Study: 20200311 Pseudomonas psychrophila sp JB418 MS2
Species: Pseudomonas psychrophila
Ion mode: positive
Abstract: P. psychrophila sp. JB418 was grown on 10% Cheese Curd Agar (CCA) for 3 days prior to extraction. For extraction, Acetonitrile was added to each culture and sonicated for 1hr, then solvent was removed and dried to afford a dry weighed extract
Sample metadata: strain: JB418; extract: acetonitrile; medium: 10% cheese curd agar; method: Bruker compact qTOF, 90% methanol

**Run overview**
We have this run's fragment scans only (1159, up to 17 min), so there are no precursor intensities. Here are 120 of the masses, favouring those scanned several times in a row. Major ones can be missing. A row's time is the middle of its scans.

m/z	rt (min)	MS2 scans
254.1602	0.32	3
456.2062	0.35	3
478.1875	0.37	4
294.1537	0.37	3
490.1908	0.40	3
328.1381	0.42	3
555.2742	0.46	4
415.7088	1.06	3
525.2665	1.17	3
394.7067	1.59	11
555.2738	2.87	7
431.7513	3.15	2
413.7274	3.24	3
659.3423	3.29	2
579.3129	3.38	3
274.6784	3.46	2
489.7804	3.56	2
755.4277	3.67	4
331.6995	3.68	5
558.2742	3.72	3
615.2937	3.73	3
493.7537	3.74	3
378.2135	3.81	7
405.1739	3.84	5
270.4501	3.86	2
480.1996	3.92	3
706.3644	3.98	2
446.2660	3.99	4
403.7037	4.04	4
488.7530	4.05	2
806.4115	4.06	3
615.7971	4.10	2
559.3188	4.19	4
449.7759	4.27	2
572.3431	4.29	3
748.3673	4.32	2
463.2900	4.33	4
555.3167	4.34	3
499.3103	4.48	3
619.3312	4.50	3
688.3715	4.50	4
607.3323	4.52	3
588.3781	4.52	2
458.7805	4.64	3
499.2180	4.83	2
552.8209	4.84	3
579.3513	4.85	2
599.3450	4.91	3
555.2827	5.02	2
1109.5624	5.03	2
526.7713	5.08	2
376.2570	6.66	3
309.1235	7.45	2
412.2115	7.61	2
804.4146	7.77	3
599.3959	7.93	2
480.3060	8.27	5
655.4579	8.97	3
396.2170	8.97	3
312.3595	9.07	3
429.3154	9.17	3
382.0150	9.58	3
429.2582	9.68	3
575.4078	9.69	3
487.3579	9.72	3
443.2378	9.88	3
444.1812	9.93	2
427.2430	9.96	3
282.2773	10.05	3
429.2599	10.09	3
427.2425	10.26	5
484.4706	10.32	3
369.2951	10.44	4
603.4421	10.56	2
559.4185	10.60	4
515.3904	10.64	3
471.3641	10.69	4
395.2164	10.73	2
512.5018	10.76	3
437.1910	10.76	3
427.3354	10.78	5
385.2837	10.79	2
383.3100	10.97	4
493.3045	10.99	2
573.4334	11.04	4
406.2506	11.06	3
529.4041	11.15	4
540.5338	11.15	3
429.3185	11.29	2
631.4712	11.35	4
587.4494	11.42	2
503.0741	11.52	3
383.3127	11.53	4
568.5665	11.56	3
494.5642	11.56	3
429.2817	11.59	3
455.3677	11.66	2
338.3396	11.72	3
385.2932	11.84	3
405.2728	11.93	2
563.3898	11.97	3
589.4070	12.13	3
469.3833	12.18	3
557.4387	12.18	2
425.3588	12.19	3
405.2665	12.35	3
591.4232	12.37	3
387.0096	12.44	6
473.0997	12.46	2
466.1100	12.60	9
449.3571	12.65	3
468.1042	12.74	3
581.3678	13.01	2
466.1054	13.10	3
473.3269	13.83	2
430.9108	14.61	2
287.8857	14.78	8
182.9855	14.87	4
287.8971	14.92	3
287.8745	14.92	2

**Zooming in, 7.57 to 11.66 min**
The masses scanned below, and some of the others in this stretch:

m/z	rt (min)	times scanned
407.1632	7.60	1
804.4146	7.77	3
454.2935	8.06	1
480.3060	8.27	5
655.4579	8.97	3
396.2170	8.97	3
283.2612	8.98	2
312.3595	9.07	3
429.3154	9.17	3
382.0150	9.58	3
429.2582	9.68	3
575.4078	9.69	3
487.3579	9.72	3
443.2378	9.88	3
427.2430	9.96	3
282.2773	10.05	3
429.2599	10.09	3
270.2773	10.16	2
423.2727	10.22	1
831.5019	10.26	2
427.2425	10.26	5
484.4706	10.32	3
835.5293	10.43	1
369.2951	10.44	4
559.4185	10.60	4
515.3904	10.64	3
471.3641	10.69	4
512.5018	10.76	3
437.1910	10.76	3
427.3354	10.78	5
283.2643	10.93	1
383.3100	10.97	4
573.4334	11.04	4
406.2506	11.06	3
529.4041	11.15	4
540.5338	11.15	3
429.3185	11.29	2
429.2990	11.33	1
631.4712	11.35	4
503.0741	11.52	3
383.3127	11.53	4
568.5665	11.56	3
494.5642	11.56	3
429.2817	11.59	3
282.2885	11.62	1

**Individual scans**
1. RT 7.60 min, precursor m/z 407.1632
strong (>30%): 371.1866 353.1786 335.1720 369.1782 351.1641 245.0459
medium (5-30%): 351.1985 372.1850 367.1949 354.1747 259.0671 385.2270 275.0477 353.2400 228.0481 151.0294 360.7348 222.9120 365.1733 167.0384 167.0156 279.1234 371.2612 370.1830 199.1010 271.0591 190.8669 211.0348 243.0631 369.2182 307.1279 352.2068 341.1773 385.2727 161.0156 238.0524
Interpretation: Neutral losses: HCl to 371.1866. Tentative composition C23H24ClN4O+. Much of the strong signal is not assigned to this ion.

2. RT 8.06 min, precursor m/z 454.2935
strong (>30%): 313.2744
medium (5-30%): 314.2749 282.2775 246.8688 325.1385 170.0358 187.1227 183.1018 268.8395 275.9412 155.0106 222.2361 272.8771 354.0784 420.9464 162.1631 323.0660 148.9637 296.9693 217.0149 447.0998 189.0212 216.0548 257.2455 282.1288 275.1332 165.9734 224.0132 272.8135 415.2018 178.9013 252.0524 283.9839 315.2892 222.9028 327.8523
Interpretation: Fragments are those of a lysophosphatidylethanolamine. Mass fits LPE 16:0, C21H44NO7P, as [M+H]+.

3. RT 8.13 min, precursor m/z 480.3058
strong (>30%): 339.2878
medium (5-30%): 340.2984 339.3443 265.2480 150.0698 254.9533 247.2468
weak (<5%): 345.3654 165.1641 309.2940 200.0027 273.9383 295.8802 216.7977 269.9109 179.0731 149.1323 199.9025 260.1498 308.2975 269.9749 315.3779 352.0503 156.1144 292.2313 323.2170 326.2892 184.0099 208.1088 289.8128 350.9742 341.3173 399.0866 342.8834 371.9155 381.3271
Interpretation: Fragments are those of a lysophosphatidylethanolamine. Mass fits LPE 18:1, C23H46NO7P, as [M+H]+.

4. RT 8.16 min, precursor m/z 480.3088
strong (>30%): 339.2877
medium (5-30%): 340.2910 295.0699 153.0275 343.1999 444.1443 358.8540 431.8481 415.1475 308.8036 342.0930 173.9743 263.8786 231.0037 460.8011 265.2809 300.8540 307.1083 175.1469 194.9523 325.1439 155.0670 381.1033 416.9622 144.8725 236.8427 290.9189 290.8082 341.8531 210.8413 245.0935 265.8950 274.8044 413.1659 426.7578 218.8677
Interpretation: Lipid: LPE 18:1 (C23H46NO7P, [M+H]+).

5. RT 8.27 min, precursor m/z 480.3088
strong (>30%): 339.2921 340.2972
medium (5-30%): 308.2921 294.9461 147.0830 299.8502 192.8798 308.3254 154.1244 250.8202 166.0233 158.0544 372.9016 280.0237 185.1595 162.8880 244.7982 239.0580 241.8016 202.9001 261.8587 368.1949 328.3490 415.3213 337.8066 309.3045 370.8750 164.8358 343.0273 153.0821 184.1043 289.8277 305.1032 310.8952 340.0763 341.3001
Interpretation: Lipid: LPE 18:1 (C23H46NO7P, [M+H]+).

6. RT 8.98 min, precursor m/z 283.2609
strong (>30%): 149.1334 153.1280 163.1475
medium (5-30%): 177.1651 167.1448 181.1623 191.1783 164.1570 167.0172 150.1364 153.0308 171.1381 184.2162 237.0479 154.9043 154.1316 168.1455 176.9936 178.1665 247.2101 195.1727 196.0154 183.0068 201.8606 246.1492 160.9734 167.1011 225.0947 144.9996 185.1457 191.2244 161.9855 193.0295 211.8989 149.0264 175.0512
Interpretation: No confident formula. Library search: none.

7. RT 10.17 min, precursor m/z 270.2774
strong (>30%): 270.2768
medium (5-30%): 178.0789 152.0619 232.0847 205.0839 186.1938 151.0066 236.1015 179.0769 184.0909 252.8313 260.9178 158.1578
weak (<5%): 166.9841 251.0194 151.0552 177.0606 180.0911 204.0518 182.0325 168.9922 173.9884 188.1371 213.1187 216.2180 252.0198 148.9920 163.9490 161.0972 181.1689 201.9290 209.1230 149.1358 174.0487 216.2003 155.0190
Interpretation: Tentative composition C17H36NO+. This scan alone may not settle the call.

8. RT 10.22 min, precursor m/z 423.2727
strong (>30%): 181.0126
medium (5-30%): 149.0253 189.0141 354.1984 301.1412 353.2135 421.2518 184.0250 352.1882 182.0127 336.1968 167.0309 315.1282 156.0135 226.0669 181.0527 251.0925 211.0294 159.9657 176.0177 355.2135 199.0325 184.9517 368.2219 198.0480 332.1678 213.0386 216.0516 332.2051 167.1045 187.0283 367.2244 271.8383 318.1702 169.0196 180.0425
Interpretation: Tentative composition C22H40NaO6+.

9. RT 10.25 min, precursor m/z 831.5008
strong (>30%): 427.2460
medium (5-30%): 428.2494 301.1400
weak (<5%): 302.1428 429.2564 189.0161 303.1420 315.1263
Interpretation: The ion is C48H72NaO10+. (p = 0.99) Likely class: Benzene and substituted derivatives.

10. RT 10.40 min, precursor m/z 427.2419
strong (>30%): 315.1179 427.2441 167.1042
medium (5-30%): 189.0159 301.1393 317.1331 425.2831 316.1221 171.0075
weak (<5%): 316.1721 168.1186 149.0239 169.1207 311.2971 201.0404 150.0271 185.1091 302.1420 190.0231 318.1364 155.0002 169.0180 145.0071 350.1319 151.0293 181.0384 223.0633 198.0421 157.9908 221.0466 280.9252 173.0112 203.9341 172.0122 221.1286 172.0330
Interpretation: Ion C24H36NaO5+, likely [M+Na]+ of C24H36O5; structure open. (p = 0.80)

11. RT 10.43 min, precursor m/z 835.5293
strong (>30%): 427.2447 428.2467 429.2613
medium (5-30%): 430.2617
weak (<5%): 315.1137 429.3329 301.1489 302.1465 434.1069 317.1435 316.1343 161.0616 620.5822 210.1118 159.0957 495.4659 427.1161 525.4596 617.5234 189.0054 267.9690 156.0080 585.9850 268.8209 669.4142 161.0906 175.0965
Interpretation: The ion is C48H76NaO10+. (p = 1.00) Likely class: Steroids and steroid derivatives.

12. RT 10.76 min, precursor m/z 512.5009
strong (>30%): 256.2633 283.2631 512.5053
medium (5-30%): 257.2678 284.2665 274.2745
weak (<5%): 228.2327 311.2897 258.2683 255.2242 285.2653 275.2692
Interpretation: The ion is C32H66NO3+. (p = 0.94)

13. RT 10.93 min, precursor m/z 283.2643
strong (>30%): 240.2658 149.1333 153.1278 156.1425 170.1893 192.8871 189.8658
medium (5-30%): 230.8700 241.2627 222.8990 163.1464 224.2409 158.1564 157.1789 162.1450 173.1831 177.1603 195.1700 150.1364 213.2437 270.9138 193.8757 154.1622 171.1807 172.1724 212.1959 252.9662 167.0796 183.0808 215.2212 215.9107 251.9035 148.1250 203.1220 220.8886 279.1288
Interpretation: Tentative composition C18H35O2+. Much of the strong signal is not assigned to this ion.

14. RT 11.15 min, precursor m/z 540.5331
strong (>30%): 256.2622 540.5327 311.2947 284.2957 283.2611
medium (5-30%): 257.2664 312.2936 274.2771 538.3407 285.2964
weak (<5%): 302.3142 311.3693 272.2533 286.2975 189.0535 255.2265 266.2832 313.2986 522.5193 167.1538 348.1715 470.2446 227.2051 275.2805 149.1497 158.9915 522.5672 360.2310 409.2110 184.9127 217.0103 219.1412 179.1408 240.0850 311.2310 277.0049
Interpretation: The ion is C34H70NO3+. (p = 0.99)

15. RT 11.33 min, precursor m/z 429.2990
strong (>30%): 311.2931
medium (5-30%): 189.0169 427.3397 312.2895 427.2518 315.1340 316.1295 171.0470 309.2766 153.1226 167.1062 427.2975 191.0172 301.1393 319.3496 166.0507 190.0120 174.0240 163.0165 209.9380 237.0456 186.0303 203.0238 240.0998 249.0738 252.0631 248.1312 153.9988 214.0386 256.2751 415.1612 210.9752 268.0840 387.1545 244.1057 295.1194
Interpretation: Tentative composition C27H41O4+.

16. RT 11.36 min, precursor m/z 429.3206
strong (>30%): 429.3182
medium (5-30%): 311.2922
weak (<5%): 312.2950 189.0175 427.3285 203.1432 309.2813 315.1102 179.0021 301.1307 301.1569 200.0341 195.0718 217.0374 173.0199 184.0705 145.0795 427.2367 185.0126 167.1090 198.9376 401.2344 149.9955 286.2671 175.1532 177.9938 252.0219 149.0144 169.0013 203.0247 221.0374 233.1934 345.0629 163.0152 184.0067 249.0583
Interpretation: Tentative composition C24H45O6+.

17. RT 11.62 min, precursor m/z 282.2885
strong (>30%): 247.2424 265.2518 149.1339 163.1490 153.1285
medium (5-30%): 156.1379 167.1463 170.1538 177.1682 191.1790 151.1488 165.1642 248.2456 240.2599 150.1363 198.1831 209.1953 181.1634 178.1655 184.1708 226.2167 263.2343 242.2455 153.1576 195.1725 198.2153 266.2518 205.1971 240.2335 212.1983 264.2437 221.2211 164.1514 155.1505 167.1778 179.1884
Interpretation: No confident formula. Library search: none.

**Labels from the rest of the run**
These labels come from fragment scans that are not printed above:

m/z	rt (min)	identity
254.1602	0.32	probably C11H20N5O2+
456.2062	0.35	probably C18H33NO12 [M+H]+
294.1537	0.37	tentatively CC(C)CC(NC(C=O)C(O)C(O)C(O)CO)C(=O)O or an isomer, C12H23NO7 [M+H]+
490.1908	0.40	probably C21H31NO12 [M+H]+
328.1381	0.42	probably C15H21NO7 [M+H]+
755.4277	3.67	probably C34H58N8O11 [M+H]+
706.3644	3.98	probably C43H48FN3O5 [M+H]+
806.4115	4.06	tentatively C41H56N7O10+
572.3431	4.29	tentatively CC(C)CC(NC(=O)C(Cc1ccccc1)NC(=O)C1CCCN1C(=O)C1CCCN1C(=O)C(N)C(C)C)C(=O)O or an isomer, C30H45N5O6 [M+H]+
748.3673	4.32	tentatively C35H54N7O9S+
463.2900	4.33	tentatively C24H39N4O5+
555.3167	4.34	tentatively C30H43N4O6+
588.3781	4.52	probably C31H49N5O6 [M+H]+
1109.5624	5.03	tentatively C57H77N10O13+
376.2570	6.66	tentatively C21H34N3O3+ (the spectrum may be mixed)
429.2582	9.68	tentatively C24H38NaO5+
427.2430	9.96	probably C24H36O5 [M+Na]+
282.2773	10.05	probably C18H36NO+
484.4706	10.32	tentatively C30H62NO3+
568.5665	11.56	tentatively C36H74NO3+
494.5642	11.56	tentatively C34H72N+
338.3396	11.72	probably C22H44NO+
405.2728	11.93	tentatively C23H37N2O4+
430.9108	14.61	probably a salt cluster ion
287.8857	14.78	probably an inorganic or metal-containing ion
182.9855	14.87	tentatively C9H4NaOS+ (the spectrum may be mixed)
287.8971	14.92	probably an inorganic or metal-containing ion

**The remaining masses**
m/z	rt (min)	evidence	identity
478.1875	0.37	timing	probably [M+Na]+ of the molecule that gives 456.2062 (C18H33NO12)
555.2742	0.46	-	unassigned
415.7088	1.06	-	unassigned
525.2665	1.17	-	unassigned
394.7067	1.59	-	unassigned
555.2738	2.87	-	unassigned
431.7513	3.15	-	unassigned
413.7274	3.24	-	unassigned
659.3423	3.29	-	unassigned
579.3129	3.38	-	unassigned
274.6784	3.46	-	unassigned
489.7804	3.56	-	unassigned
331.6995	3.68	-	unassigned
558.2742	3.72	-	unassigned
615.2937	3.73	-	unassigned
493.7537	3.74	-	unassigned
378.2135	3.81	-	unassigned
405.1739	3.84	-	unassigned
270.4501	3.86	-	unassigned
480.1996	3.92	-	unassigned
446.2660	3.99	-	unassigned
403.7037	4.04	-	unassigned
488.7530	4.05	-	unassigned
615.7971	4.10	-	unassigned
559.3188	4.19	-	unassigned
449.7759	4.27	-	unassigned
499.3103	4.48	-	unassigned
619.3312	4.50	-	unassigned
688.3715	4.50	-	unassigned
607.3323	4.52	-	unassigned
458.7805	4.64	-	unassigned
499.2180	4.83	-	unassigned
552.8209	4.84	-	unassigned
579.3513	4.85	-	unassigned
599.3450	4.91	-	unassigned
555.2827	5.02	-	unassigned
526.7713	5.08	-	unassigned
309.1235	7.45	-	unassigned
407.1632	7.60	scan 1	tentatively C23H24ClN4O+ (the spectrum may be mixed)
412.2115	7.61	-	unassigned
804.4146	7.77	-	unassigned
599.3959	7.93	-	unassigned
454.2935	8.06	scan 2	LPE 16:0, C21H44NO7P [M+H]+
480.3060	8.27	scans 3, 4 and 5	LPE 18:1, C23H46NO7P [M+H]+
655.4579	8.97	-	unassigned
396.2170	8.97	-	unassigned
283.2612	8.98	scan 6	unassigned
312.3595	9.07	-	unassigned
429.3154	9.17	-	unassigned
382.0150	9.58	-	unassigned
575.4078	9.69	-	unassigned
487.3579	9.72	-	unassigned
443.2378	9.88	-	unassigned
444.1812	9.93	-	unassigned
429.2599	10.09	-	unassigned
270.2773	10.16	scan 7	tentatively C17H36NO+
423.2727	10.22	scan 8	tentatively C22H40NaO6+
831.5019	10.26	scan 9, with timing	probably [2M+Na]+ of the molecule that gives 427.2425 (C24H36O5)
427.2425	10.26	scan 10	probably C24H36O5 [M+Na]+
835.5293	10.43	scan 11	C48H76NaO10+
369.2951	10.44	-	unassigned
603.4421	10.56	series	likely a PEG-type polymer or detergent, one of a series 44.026 Da apart in neutral mass
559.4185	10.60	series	likely a PEG-type polymer or detergent, one of a series 44.026 Da apart in neutral mass
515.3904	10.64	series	likely a PEG-type polymer or detergent, one of a series 44.026 Da apart in neutral mass
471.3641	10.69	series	likely a PEG-type polymer or detergent, one of a series 44.026 Da apart in neutral mass
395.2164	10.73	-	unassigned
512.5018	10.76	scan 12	C32H66NO3+
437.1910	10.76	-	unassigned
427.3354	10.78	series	likely a PEG-type polymer or detergent, one of a series 44.026 Da apart in neutral mass
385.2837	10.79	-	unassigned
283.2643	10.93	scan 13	tentatively C18H35O2+ (the spectrum may be mixed)
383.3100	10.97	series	likely a PEG-type polymer or detergent, one of a series 44.026 Da apart in neutral mass
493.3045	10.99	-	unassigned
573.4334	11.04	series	likely a PEG-type polymer or detergent, one of a series 44.026 Da apart in neutral mass
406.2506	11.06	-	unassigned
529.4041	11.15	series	likely a PEG-type polymer or detergent, one of a series 44.026 Da apart in neutral mass
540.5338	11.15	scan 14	C34H70NO3+
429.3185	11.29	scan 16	tentatively C24H45O6+
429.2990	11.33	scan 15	tentatively C27H41O4+
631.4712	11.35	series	likely a PEG-type polymer or detergent, one of a series 44.026 Da apart in neutral mass
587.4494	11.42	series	likely a PEG-type polymer or detergent, one of a series 44.026 Da apart in neutral mass
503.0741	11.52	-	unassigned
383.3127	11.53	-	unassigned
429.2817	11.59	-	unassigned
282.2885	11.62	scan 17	unassigned
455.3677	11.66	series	likely a PEG-type polymer or detergent, one of a series 44.026 Da apart in neutral mass
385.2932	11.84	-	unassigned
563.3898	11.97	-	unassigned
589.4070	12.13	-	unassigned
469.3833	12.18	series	likely a PEG-type polymer or detergent, one of a series 44.026 Da apart in neutral mass
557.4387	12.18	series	likely a PEG-type polymer or detergent, one of a series 44.026 Da apart in neutral mass
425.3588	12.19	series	likely a PEG-type polymer or detergent, one of a series 44.026 Da apart in neutral mass
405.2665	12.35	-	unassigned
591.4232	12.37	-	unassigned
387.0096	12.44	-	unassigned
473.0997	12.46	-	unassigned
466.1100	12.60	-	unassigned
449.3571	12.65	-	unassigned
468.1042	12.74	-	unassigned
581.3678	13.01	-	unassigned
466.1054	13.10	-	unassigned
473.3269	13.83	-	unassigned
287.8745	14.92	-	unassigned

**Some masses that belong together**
- At 0.35 min, 2 masses probably come from one molecule, C18H33NO12: 456.2062 [M+H]+ and 478.1875 [M+Na]+.
- At 10.26 min, 2 masses probably come from one molecule, C24H36O5: 427.2425 [M+Na]+ and 831.5019 [2M+Na]+.